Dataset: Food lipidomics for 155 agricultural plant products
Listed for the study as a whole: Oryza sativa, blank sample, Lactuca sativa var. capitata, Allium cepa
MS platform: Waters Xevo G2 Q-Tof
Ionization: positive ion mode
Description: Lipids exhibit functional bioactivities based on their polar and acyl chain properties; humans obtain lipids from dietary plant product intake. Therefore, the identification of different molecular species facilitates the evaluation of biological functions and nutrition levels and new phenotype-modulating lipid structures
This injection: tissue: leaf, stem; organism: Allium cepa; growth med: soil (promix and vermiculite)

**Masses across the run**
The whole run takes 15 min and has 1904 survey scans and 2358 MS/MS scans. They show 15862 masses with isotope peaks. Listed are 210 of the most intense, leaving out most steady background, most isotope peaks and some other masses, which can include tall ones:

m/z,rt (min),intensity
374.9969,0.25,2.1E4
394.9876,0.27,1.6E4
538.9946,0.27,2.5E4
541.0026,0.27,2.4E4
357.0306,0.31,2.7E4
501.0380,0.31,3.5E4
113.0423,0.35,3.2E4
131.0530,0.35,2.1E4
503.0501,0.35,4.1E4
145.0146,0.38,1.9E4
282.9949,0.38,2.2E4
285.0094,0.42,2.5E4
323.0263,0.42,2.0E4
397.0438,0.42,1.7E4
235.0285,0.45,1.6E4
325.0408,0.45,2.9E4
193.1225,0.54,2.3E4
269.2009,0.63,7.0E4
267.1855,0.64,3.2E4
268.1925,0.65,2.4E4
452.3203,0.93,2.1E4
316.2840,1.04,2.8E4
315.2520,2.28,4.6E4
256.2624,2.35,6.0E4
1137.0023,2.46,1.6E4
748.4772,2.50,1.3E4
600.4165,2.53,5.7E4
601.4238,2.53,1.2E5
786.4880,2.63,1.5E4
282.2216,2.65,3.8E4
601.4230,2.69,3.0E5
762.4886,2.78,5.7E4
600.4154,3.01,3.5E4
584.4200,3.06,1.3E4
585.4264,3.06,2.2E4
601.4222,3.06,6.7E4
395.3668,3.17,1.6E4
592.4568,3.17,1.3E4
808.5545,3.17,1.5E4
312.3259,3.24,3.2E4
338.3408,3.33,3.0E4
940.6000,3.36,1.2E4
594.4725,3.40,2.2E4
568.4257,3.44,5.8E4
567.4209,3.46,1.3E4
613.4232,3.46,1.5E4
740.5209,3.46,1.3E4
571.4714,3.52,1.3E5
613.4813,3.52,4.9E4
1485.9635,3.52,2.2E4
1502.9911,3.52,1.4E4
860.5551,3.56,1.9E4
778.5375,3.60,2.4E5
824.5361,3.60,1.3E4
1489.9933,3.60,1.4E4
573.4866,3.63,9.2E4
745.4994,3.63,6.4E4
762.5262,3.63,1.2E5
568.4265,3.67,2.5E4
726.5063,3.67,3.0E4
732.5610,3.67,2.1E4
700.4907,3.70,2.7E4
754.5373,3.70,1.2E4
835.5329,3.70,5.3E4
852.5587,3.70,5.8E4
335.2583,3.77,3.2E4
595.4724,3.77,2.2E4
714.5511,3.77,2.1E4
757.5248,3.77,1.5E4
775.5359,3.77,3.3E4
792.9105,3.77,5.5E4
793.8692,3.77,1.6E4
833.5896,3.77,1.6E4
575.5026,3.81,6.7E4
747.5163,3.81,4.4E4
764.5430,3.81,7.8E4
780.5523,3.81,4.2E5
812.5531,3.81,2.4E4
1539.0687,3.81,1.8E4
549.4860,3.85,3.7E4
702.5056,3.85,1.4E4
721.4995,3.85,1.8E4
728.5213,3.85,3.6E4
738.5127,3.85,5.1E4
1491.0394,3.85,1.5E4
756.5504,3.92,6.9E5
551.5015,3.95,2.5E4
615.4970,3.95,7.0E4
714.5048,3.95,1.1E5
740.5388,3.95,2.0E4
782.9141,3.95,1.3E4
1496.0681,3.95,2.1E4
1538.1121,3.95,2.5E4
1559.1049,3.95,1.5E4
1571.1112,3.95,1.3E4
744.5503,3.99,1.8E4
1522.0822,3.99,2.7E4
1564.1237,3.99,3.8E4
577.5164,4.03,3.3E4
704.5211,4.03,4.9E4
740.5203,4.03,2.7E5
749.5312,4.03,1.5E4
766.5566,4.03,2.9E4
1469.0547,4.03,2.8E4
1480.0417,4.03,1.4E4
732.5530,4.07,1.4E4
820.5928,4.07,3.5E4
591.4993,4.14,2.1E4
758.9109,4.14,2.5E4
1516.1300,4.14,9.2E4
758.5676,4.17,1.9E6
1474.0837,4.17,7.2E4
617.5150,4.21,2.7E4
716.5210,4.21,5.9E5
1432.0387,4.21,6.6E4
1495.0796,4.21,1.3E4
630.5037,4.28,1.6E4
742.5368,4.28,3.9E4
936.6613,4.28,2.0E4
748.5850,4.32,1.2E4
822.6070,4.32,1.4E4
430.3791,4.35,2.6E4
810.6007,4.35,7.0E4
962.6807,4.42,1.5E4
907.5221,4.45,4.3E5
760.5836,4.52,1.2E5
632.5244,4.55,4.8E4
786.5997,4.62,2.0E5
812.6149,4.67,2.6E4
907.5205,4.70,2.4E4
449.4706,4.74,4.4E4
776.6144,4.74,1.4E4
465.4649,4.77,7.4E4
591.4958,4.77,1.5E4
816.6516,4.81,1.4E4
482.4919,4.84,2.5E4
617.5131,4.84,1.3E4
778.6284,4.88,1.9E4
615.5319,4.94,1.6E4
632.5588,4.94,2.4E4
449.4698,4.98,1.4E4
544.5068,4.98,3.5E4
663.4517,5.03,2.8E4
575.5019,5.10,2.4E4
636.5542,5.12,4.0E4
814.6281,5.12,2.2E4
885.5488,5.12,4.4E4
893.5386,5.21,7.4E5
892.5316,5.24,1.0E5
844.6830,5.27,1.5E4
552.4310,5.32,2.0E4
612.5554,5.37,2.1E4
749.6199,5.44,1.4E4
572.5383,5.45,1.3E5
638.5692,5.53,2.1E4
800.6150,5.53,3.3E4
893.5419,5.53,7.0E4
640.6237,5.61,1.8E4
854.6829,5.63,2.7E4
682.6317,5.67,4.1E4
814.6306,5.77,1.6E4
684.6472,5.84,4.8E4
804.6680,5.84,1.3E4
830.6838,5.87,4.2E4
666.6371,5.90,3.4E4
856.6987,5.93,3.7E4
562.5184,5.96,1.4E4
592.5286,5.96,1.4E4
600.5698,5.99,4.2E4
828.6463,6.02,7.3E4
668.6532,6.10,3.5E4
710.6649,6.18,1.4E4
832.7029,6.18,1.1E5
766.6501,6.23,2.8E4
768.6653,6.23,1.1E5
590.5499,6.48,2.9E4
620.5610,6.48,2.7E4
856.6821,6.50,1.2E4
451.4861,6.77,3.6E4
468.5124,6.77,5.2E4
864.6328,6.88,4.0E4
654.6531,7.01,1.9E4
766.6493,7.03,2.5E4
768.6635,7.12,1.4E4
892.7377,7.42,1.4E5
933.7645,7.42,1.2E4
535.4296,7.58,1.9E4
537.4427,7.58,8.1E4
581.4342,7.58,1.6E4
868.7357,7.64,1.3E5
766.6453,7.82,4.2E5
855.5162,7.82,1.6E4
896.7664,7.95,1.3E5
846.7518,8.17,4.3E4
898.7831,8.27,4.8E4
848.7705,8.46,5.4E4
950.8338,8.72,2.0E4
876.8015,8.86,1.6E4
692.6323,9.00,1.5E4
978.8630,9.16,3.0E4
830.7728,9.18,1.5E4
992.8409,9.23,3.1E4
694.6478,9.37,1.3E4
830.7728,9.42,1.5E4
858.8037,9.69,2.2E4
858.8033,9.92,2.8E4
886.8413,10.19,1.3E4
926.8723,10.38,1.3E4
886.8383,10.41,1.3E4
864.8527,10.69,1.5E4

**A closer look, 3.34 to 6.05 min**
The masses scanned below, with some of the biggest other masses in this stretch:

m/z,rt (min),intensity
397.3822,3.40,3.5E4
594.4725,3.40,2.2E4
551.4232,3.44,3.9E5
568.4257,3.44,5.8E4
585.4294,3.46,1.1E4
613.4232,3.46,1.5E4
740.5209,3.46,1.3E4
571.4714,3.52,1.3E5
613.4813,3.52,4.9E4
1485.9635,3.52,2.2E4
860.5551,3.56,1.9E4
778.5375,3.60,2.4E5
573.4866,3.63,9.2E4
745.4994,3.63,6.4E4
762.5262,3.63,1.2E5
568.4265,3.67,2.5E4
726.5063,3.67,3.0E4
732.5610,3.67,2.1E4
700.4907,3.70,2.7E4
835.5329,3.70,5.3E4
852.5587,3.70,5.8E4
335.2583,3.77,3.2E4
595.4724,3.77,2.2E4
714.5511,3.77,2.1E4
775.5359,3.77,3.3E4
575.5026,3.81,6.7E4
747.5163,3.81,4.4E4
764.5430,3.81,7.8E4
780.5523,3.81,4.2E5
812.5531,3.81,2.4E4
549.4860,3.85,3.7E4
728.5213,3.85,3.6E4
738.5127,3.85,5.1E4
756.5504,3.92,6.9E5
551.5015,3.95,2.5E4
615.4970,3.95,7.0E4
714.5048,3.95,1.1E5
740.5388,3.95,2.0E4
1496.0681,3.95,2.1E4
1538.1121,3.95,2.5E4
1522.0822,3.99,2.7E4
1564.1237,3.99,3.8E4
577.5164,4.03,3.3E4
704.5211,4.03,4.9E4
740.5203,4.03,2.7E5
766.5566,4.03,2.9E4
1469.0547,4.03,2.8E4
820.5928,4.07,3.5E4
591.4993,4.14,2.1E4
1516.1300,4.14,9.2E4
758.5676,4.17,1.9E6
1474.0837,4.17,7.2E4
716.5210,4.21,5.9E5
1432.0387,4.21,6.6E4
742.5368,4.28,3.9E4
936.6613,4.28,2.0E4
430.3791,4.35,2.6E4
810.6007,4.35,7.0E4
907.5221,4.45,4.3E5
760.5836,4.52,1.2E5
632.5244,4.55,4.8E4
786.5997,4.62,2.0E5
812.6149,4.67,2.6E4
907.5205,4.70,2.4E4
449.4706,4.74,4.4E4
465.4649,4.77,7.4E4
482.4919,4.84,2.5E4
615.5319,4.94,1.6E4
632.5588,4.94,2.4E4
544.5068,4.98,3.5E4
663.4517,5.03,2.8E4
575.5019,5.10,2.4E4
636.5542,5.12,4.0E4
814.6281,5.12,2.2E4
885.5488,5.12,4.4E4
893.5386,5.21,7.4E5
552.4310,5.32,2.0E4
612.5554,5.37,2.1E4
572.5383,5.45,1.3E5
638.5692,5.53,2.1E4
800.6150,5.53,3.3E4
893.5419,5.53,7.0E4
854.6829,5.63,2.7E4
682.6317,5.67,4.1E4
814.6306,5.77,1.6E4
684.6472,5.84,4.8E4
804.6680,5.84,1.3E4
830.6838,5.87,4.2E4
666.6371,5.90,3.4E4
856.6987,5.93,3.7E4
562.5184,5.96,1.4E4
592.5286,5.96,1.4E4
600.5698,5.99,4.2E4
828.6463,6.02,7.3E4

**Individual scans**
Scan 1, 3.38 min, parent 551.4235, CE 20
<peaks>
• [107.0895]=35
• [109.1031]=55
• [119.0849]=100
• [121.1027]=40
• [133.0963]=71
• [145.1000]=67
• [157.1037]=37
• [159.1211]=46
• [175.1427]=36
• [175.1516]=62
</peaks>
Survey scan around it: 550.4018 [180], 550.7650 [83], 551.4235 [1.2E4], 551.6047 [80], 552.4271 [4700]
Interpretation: Tentative composition C40H55O+. Some main peaks are unassigned, so the spectrum may be mixed.

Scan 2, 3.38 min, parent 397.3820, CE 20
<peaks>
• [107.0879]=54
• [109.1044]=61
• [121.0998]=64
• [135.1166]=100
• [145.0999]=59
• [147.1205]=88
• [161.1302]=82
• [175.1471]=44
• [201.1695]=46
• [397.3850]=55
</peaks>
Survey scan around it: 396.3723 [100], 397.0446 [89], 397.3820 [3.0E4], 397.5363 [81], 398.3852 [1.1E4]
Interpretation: Composition C29H49+; not identified further. Possibly formed in the source. Some main peaks are unassigned, so the spectrum may be mixed.

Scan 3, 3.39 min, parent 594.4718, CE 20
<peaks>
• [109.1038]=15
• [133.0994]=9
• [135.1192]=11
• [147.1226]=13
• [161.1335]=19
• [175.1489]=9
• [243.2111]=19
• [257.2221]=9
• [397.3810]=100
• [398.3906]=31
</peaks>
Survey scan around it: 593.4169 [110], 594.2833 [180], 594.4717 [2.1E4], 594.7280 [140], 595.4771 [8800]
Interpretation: Tentatively Daucosterol, CCC(CCC(C)C1CCC2C3CC=C4CC(OC5OC(CO)C(O)C(O)C5O)CCC4(C)C3CCC12C)C(C)C or a related isomer (C35H60O6, [M+NH4]+).
Assigned peaks: 161.1335 C12H17+; 175.1489 C13H19+; 243.2111 C18H27+; 397.3810 C29H49+
Ranked candidates for C35H60O6 [M+NH4]+: Daucosterol, CCC(CCC(C)C1CCC2C3CC=C4CC(OC5OC(CO)C(O)C(O)C5O)CCC4(C)C3CCC12C)C(C)C 35%; not listed 65%

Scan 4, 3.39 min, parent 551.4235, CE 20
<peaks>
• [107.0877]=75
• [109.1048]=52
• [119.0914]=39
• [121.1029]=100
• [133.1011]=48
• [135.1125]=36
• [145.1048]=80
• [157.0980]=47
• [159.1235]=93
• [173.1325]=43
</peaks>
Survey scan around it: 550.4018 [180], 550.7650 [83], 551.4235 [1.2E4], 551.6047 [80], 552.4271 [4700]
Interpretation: Tentative composition C40H55O+. Some main peaks are unassigned, so the spectrum may be mixed.

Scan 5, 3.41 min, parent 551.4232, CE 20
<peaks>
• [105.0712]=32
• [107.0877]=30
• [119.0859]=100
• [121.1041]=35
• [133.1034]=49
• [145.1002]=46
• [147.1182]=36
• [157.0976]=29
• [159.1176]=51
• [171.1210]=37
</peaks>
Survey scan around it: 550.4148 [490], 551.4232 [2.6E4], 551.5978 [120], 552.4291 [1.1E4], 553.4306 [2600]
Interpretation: Composition C40H55O+; not identified further. Some main peaks are unassigned, so the spectrum may be mixed.

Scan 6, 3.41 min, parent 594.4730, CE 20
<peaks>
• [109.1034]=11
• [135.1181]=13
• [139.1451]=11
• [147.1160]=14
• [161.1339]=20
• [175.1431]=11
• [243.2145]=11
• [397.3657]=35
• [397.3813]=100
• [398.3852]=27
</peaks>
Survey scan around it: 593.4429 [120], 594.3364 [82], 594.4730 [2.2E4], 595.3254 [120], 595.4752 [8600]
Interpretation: Likely formula C35H60O6 ([M+NH4]+, ion C35H64NO6+).
Assigned peaks: 135.1181 C10H15+; 147.1160 C11H15+; 161.1339 C12H17+; 397.3657 C25H49O3+; 397.3813 C29H49+

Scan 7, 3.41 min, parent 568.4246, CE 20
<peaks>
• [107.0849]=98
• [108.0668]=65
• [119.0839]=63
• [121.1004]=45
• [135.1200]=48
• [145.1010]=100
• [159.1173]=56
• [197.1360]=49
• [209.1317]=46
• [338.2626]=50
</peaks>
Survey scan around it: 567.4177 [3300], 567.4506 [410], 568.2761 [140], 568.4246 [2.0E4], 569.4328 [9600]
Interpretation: Tentative composition C40H55O2+. The selected precursor is its M+1 isotope peak.

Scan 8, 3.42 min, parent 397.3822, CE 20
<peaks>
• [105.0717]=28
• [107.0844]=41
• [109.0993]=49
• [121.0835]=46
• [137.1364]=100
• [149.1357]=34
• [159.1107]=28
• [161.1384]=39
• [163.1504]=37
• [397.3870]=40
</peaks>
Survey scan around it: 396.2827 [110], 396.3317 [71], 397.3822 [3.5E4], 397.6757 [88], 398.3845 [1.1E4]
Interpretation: Elutes with scan 3, which has this ion among its fragments, so it may be a piece broken off in the ion source. From this scan alone: Tentative composition C29H49+. Possibly formed in the source. Some main peaks are unassigned, so the spectrum may be mixed.

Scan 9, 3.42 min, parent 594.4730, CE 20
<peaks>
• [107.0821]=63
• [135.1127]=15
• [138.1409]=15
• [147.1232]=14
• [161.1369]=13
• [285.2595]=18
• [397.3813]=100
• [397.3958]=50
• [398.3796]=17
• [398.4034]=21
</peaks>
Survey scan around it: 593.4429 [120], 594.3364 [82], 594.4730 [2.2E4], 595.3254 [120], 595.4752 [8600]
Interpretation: Likely formula C35H60O6 ([M+NH4]+, ion C35H64NO6+). Some main peaks are unassigned, so the spectrum may be mixed.

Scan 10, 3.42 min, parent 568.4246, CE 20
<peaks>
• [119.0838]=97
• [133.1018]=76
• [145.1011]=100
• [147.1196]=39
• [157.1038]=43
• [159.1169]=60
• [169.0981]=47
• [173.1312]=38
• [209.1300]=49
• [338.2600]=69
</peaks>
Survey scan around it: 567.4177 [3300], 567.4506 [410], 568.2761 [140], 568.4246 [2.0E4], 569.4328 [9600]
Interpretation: Tentative composition C40H55O2+. The selected precursor is its M+1 isotope peak.

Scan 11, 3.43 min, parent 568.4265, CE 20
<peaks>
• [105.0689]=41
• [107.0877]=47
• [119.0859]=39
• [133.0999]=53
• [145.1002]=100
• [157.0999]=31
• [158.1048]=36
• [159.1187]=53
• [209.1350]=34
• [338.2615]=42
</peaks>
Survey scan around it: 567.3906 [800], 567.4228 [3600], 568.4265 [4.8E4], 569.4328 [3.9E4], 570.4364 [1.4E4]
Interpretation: Tentative composition C40H55O2+. The selected precursor is its M+1 isotope peak.

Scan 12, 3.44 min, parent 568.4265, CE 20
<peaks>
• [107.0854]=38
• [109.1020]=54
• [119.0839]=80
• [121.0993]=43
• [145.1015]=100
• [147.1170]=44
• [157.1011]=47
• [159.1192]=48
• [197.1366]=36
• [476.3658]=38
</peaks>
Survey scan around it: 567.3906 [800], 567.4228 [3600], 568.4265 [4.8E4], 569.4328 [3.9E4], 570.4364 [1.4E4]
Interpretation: Tentative composition C40H55O2+. The selected precursor is its M+1 isotope peak.

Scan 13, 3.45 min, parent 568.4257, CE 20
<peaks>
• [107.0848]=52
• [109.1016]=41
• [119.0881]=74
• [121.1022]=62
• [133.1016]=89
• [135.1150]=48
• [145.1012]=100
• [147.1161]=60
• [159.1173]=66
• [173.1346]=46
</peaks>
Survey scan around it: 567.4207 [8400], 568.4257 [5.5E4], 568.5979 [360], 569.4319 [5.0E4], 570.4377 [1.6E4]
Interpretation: Composition C40H55O2+; not identified further. The selected precursor is its M+1 isotope peak.

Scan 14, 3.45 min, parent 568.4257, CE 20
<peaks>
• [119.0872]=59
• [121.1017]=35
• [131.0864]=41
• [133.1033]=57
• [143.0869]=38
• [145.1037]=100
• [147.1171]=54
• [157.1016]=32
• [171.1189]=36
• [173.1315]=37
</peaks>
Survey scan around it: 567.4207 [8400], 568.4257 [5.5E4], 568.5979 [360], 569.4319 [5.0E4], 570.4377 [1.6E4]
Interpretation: Tentative composition C40H55O2+. The selected precursor is its M+1 isotope peak.

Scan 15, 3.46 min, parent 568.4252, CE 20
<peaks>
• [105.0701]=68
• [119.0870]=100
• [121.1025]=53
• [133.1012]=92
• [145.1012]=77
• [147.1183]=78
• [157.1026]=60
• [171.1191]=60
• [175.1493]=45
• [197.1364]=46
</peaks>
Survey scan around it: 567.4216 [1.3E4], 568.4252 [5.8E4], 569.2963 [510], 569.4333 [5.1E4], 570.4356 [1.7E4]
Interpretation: Tentative composition C40H55O2+. The selected precursor is its M+1 isotope peak.

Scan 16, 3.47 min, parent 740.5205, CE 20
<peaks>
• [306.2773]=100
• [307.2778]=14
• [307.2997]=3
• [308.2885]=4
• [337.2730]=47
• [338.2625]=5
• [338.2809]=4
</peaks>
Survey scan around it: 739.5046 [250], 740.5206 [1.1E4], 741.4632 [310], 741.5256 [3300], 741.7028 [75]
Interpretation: [M+H]+ of C41H74NO8P; probably LNAPE 18:2/N-18:2, CCCCCC=CCC=CCCCCCCCC(=O)NCCOP(=O)(O)OCC(O)COC(=O)CCCCCCCC=CCC=CCCCCC or a near isomer.
Assigned peaks: 306.2773 C20H36NO+; 337.2730 C21H37O3+

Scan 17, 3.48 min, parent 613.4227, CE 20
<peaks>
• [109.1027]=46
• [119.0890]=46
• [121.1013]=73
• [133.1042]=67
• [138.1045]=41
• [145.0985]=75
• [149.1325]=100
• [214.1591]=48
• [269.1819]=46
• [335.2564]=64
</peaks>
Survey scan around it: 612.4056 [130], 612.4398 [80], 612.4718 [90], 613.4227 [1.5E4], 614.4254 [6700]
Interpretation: Tentative composition C41H57O4+. Some main peaks are unassigned, so the spectrum may be mixed.

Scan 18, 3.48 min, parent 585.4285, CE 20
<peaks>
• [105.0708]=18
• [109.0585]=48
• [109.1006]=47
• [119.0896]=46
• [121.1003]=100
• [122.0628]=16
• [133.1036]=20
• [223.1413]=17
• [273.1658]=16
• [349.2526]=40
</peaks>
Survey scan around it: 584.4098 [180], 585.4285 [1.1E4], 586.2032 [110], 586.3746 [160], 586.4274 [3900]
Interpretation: Tentative composition C40H57O3+. This ion alone may not settle the call. Some main peaks are unassigned, so the spectrum may be mixed.

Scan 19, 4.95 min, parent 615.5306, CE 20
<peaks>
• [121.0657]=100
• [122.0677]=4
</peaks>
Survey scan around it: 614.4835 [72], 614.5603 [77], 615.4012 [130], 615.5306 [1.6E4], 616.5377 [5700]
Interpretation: Tentative composition C40H71O4+. This ion alone may not settle the call.
Assigned peaks: 121.0657 C8H9O+

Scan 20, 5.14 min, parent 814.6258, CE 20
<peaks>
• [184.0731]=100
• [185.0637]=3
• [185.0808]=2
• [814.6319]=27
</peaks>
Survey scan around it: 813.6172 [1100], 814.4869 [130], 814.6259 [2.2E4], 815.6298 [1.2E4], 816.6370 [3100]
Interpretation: Likely formula C46H88NO8P ([M+H]+, ion C46H89NO8P+).
Assigned peaks: 184.0731 C5H15NO4P+; 814.6319 C46H89NO8P+ (precursor)

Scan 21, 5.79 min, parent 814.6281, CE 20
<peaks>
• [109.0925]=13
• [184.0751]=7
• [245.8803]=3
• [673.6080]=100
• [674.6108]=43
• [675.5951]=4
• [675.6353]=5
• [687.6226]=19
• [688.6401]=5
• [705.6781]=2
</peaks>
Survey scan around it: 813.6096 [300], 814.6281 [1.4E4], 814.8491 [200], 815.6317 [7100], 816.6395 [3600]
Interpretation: Composition C46H89NO8P+; not identified further.
Assigned peaks: 184.0751 C12H10NO+

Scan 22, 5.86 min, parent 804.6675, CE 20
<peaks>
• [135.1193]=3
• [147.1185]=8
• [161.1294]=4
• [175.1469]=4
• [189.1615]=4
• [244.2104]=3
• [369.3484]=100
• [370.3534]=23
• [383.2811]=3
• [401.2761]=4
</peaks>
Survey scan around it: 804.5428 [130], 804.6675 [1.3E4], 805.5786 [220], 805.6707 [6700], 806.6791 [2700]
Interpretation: Likely formula C49H86O7 ([M+NH4]+, ion C49H90NO7+).
Assigned peaks: 369.3484 C27H45+
Ranked candidates for C49H86O7 [M+NH4]+: CCCCCCCCCCCCCCCC(=O)OC1(C2CCC3(C)C(=CCC4C3CCC3(C)C(C(C)CCCC(C)C)CCC43)C2)OC(CO)C(O)C(O)C1O 13%; BBGL-I, CCCCCCCCCCCCCCCC(=O)OCC1OC(OC2CCC3(C)C(=CCC4C3CCC3(C)C(C(C)CCCC(C)C)CCC43)C2)C(O)C(O)C1O 8%; CCCCCCCCCCCCCCCC(=O)OC1C(OC2CCC3(C)C(=CCC4C3CCC3(C)C(C(C)CCCC(C)C)CCC43)C2)OC(CO)C(O)C1O 4%; not listed 75%

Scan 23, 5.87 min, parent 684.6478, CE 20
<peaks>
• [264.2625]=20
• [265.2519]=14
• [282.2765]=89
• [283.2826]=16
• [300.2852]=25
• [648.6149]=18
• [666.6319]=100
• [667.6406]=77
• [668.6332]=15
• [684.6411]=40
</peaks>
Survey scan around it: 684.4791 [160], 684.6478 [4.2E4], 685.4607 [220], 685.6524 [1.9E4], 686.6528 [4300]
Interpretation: Composition C42H86NO5+; not identified further. This scan alone may not settle the call.

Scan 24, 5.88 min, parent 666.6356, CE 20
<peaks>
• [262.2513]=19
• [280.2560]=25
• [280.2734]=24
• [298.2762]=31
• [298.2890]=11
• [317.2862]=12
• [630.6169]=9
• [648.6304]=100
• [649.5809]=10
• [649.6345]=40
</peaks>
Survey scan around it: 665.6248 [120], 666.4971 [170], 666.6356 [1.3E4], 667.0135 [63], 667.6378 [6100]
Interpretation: Likely formula C42H83NO4 ([M+H]+, ion C42H84NO4+).
Assigned peaks: 262.2513 C18H32N+; 298.2762 C18H36NO2+; 317.2862 C22H37O+; 630.6169 C42H80NO2+ (2 H2O lost); 648.6304 C42H82NO3+ (H2O lost)

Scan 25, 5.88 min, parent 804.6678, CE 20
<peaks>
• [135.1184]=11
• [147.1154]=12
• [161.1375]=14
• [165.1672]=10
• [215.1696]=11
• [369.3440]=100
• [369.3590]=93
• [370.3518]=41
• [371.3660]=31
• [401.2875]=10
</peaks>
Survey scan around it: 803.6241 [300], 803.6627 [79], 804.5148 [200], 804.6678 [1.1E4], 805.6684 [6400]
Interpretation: Tentative composition C49H90NO7+. Some main peaks are unassigned, so the spectrum may be mixed.

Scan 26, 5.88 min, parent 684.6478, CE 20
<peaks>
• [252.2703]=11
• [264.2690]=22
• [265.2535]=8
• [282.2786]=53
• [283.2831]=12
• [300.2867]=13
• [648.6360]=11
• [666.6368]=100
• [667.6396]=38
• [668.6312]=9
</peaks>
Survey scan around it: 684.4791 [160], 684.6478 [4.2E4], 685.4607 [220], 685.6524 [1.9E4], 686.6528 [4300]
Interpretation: Tentatively the lipid Cer 42:0;O4 (C42H85NO5, [M+H]+).
Assigned peaks: 252.2703 C17H34N+; 264.2690 C18H34N+; 265.2535 C18H33O+; 282.2786 C18H36NO+; 666.6368 C42H84NO4+ (H2O lost)

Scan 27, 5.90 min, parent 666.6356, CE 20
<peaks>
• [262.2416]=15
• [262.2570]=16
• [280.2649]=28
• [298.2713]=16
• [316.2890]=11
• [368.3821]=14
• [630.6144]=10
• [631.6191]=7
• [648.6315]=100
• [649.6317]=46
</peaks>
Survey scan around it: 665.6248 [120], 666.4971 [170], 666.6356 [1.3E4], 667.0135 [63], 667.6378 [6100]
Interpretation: Tentatively the lipid Cer 42:1;O3 (C42H83NO4, [M+H]+).
Assigned peaks: 280.2649 C18H34NO+; 630.6144 C42H80NO2+ (2 H2O lost); 648.6315 C42H82NO3+ (H2O lost)

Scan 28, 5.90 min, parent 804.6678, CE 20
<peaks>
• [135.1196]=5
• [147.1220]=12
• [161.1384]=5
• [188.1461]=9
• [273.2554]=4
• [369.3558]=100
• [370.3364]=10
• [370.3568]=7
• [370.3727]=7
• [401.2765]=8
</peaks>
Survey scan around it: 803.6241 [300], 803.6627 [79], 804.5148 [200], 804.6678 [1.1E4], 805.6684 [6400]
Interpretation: Composition C49H90NO7+; not identified further. Some main peaks are unassigned, so the spectrum may be mixed.

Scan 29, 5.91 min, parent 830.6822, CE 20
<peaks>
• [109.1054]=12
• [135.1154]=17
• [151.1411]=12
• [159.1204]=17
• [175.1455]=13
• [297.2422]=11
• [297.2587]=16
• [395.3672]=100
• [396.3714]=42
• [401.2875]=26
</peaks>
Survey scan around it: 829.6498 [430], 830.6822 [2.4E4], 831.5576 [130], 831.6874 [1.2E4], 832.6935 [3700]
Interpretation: Likely formula C51H88O7 ([M+NH4]+, ion C51H92NO7+).
Assigned peaks: 297.2422 C18H33O3+; 297.2587 C22H33+; 395.3672 C29H47+; 401.2875 C22H41O6+

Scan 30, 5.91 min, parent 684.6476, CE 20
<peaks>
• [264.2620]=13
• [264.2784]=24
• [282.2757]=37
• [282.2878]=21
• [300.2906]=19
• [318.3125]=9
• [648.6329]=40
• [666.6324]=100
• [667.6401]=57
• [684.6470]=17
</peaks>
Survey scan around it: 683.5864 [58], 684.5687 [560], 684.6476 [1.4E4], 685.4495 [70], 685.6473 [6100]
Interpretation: Tentative composition C42H86NO5+. This scan alone may not settle the call.

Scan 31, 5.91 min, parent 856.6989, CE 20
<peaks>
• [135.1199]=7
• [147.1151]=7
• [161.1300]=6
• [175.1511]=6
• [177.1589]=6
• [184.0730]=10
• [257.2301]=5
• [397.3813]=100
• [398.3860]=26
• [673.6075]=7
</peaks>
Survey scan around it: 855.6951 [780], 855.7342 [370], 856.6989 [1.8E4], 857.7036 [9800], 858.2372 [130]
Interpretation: Likely formula C53H90O7 ([M+NH4]+, ion C53H94NO7+). Likely class: Steroids and steroid derivatives.
Assigned peaks: 397.3813 C29H49+; 673.6075 C44H81O4+
Ranked candidates for C53H90O7 [M+NH4]+: CCCCCCC=CCC=CCCCCCCC(=O)OCC1OC(OC2CCC3(C)C(=CCC4C3CCC3(C)C(C(C)CCC(CC)C(C)C)CCC43)C2)C(O)C(O)C1O 27%; CCCCCC=CCC=CCCCCCCCC(=O)OC1C(O)C(CO)OC(OC2CCC3(C)C(=CCC4C3CCC3(C)C(C(C)CCC(CC)C(C)C)CCC43)C2)C1O 13%; CCCCCCC=CCC=CCCCCCCCC(=O)OCC1OC(OC2CCC3(C)C(=CCC4C3CCC3(C)C(C(C)CCC(C)C(C)C)CCC43)C2)C(O)C(O)C1O 5%; not listed 55%

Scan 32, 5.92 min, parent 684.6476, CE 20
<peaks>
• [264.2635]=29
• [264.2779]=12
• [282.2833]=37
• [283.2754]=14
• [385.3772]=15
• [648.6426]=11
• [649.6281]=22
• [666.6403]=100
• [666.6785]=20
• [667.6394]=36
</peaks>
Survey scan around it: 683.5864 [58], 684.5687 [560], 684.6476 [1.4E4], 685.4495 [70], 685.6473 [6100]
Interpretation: Tentatively the lipid Cer 42:0;O4 (C42H85NO5, [M+H]+). Some main peaks are unassigned, so the spectrum may be mixed.

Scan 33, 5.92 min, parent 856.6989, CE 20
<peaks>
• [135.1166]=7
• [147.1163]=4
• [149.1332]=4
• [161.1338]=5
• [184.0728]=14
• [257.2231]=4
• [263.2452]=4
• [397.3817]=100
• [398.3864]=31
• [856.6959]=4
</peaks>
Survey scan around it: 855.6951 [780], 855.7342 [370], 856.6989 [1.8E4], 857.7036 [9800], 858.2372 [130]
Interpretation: Likely formula C53H90O7 ([M+NH4]+, ion C53H94NO7+). Likely class: Steroids and steroid derivatives.
Assigned peaks: 135.1166 C10H15+; 147.1163 C11H15+; 161.1338 C12H17+; 397.3817 C29H49+; 856.6959 C53H94NO7+ (precursor)
Ranked candidates for C53H90O7 [M+NH4]+: CCCCCCC=CCC=CCCCCCCC(=O)OCC1OC(OC2CCC3(C)C(=CCC4C3CCC3(C)C(C(C)CCC(CC)C(C)C)CCC43)C2)C(O)C(O)C1O 27%; CCCCCC=CCC=CCCCCCCCC(=O)OC1C(O)C(CO)OC(OC2CCC3(C)C(=CCC4C3CCC3(C)C(C(C)CCC(CC)C(C)C)CCC43)C2)C1O 13%; CCCCCCC=CCC=CCCCCCCCC(=O)OCC1OC(OC2CCC3(C)C(=CCC4C3CCC3(C)C(C(C)CCC(C)C(C)C)CCC43)C2)C(O)C(O)C1O 5%; not listed 55%

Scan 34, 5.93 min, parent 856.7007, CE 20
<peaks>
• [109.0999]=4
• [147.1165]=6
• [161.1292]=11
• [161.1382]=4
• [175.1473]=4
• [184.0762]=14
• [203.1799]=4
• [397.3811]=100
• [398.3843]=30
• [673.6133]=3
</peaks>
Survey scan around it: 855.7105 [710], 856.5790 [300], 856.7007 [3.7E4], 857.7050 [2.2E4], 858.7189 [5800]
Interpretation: Likely formula C53H90O7 ([M+NH4]+, ion C53H94NO7+).
Assigned peaks: 147.1165 C11H15+; 175.1473 C13H19+; 184.0762 C12H10NO+; 203.1799 C15H23+; 397.3811 C29H49+
Ranked candidates for C53H90O7 [M+NH4]+: CCCCCCC=CCC=CCCCCCCC(=O)OCC1OC(OC2CCC3(C)C(=CCC4C3CCC3(C)C(C(C)CCC(CC)C(C)C)CCC43)C2)C(O)C(O)C1O 27%; CCCCCC=CCC=CCCCCCCCC(=O)OC1C(O)C(CO)OC(OC2CCC3(C)C(=CCC4C3CCC3(C)C(C(C)CCC(CC)C(C)C)CCC43)C2)C1O 13%; CCCCCCC=CCC=CCCCCCCCC(=O)OCC1OC(OC2CCC3(C)C(=CCC4C3CCC3(C)C(C(C)CCC(C)C(C)C)CCC43)C2)C(O)C(O)C1O 5%; not listed 55%

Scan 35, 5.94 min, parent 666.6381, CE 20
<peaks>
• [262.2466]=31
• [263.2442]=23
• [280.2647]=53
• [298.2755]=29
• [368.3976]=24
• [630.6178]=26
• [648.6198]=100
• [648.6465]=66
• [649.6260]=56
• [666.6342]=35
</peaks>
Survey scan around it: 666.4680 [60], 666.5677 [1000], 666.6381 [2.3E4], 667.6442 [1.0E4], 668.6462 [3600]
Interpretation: Composition C42H84NO4+; not identified further.

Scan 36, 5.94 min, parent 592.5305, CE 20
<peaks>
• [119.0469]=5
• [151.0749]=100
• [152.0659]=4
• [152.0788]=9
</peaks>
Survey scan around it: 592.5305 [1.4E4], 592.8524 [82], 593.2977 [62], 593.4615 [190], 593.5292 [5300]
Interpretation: Tentative composition C37H70NO4+.
Assigned peaks: 151.0749 C9H11O2+
Ranked candidates for C37H66O4 [M+NH4]+: 2-(4-hydroxy-3-methoxyphenyl)ethyl octacosanoate, CCCCCCCCCCCCCCCCCCCCCCCCCCCC(=O)OCCc1ccc(O)c(OC)c1 13%; not listed 87%

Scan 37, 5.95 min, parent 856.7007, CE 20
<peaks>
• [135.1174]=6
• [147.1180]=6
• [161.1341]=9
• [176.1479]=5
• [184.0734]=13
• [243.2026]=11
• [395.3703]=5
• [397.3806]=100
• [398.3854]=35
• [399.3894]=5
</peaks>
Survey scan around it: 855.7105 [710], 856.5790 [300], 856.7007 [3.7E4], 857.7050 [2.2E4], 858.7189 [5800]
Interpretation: Likely formula C53H90O7 ([M+NH4]+, ion C53H94NO7+).
Assigned peaks: 135.1174 C10H15+; 147.1180 C11H15+; 395.3703 C29H47+; 397.3806 C29H49+
Ranked candidates for C53H90O7 [M+NH4]+: CCCCCCC=CCC=CCCCCCCC(=O)OCC1OC(OC2CCC3(C)C(=CCC4C3CCC3(C)C(C(C)CCC(CC)C(C)C)CCC43)C2)C(O)C(O)C1O 27%; CCCCCC=CCC=CCCCCCCCC(=O)OC1C(O)C(CO)OC(OC2CCC3(C)C(=CCC4C3CCC3(C)C(C(C)CCC(CC)C(C)C)CCC43)C2)C1O 13%; CCCCCCC=CCC=CCCCCCCCC(=O)OCC1OC(OC2CCC3(C)C(=CCC4C3CCC3(C)C(C(C)CCC(C)C(C)C)CCC43)C2)C(O)C(O)C1O 5%; not listed 55%

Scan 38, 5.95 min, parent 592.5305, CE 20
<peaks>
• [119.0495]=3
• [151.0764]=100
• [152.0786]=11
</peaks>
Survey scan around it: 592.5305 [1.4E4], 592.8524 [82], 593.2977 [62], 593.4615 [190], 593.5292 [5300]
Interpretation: Tentative composition C37H70NO4+.
Assigned peaks: 151.0764 C9H11O2+
Ranked candidates for C37H66O4 [M+NH4]+: 2-(4-hydroxy-3-methoxyphenyl)ethyl octacosanoate, CCCCCCCCCCCCCCCCCCCCCCCCCCCC(=O)OCCc1ccc(O)c(OC)c1 13%; not listed 87%

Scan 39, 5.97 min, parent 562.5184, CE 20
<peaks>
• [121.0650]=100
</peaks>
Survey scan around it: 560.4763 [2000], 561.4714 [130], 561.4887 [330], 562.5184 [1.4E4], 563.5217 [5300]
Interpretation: Likely formula C36H64O3 ([M+NH4]+, ion C36H68NO3+).
Assigned peaks: 121.0650 C8H9O+
Ranked candidates for C36H64O3 [M+NH4]+: Bongardol, CCCCCCCCCCCCCCCCCCCCCCCCCCCC(=O)OCCc1ccc(O)cc1 41%; not listed 59%

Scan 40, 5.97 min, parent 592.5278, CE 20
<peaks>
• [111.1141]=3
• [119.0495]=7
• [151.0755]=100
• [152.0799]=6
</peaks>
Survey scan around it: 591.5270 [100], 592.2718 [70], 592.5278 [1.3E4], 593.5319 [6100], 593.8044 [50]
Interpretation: Tentative composition C37H70NO4+.
Assigned peaks: 119.0495 C8H7O+; 151.0755 C9H11O2+
Ranked candidates for C37H66O4 [M+NH4]+: 2-(4-hydroxy-3-methoxyphenyl)ethyl octacosanoate, CCCCCCCCCCCCCCCCCCCCCCCCCCCC(=O)OCCc1ccc(O)c(OC)c1 13%; not listed 87%

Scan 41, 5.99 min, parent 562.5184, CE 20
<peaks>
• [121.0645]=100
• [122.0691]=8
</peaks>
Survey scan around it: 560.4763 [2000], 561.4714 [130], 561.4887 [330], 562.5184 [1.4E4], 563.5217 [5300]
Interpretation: Likely formula C36H64O3 ([M+NH4]+, ion C36H68NO3+).
Assigned peaks: 121.0645 C8H9O+
Ranked candidates for C36H64O3 [M+NH4]+: Bongardol, CCCCCCCCCCCCCCCCCCCCCCCCCCCC(=O)OCCc1ccc(O)cc1 41%; not listed 59%

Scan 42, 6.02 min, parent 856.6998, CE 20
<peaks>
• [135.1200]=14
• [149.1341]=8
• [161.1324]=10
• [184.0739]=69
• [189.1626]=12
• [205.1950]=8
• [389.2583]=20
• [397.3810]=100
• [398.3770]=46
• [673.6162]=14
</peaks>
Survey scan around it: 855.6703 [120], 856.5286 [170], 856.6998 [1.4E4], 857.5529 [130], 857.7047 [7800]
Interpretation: By mass alone: 161.1324 C12H17+.

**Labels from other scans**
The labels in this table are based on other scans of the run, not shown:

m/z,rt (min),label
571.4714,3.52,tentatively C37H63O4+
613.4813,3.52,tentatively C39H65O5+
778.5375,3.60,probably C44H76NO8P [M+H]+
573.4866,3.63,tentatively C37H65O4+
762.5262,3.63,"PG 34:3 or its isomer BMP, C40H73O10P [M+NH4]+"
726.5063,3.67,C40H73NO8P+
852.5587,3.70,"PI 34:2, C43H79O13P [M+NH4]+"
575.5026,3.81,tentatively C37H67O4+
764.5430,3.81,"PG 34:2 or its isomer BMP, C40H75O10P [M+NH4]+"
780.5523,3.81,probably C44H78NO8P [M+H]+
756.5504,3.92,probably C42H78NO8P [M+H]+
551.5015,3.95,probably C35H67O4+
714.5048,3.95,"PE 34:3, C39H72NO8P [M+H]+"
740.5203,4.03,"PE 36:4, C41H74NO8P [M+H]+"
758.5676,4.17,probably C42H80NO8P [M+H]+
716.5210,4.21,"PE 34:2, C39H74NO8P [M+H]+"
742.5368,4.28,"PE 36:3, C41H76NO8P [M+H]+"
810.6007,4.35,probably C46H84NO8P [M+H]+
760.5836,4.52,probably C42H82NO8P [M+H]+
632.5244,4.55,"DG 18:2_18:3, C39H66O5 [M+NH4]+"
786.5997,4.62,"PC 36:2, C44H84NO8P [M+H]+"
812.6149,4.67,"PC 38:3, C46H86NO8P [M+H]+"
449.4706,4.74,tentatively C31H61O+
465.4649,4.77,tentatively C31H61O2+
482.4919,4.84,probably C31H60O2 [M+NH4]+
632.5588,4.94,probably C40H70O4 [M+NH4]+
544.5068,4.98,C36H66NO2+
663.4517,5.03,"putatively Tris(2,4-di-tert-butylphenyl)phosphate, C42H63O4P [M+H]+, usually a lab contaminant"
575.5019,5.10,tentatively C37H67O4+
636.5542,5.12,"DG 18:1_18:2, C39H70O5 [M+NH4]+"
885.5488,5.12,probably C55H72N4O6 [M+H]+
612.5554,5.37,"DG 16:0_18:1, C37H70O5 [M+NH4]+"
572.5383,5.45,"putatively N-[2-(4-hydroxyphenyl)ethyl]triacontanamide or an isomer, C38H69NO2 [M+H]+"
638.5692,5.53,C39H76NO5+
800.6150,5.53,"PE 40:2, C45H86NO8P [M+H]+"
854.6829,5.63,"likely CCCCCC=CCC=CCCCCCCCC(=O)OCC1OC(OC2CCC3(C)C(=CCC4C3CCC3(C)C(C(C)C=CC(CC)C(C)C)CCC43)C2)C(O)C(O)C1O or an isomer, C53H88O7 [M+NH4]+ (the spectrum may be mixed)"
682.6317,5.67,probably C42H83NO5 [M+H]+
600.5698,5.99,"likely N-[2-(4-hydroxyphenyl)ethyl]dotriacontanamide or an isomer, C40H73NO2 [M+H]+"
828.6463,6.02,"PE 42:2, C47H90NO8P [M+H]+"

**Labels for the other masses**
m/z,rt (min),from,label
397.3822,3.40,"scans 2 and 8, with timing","C29H49+, probably an in-source fragment of the molecule that gives 594.4725 (tentatively Daucosterol or an isomer)"
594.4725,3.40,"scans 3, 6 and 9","tentatively Daucosterol or an isomer, C35H60O6 [M+NH4]+"
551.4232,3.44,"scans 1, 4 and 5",tentatively C40H55O+ (the spectrum may be mixed)
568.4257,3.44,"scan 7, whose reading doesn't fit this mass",no label
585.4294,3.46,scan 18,tentatively C40H57O3+ (the spectrum may be mixed)
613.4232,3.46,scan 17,tentatively C41H57O4+ (the spectrum may be mixed)
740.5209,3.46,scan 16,"likely LNAPE 18:2/N-18:2 or an isomer, C41H74NO8P [M+H]+"
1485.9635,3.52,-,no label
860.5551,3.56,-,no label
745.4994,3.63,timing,probably [M+H]+ of the molecule that gives 762.5262 (PG 34:3 or its isomer BMP)
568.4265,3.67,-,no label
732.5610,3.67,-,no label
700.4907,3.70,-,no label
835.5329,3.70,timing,probably [M+H]+ of the molecule that gives 852.5587 (PI 34:2)
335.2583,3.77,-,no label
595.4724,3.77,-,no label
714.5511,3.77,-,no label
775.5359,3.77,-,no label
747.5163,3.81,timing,probably [M+H]+ of the molecule that gives 764.5430 (PG 34:2 or its isomer BMP)
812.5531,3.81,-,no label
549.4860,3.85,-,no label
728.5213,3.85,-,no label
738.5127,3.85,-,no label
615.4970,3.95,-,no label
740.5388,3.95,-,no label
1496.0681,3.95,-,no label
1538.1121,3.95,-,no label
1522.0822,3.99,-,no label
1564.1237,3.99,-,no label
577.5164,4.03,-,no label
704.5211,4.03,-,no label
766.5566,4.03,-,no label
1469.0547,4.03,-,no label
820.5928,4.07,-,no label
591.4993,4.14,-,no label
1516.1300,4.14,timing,probably [2M+H]+ of the molecule that gives 758.5676 (C42H80NO8P)
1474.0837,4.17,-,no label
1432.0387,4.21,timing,probably [2M+H]+ of the molecule that gives 716.5210 (PE 34:2)
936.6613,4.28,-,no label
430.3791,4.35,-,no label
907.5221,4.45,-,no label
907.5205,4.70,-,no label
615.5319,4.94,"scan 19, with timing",probably [M+H]+ of the molecule that gives 632.5588 (C40H70O4)
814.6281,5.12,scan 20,probably C46H88NO8P [M+H]+
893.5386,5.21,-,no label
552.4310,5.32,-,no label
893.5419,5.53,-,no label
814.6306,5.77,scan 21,C46H89NO8P+
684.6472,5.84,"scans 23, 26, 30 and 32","tentatively Cer 42:0;O4, C42H85NO5 [M+H]+"
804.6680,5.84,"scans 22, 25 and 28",probably C49H86O7 [M+NH4]+
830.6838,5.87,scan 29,probably C51H88O7 [M+NH4]+
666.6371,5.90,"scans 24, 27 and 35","tentatively Cer 42:1;O3, C42H83NO4 [M+H]+"
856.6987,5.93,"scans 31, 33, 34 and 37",probably C53H90O7 [M+NH4]+
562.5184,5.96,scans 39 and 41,probably C36H64O3 [M+NH4]+
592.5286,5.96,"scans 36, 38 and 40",tentatively C37H70NO4+

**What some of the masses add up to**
- At 3.40 min, 2 masses probably come from one molecule, tentatively Daucosterol or an isomer (C35H60O6): 594.4725 [M+NH4]+ and 397.3822 fragment.
- At 3.63 min, 2 masses probably come from one molecule, PG 34:3 or its isomer BMP (C40H73O10P): 762.5262 [M+NH4]+ and 745.4994 [M+H]+.
- At 3.70 min, 2 masses probably come from one molecule, PI 34:2 (C43H79O13P): 852.5587 [M+NH4]+ and 835.5329 [M+H]+.
- At 3.81 min, 2 masses probably come from one molecule, PG 34:2 or its isomer BMP (C40H75O10P): 764.5430 [M+NH4]+ and 747.5163 [M+H]+.
- At 4.17 min, 2 masses probably come from one molecule, C42H80NO8P: 758.5676 [M+H]+ and 1516.1300 [2M+H]+.
- At 4.21 min, 2 masses probably come from one molecule, PE 34:2 (C39H74NO8P): 716.5210 [M+H]+ and 1432.0387 [2M+H]+.
- At 4.94 min, 2 masses probably come from one molecule, C40H70O4: 632.5588 [M+NH4]+ and 615.5319 [M+H]+.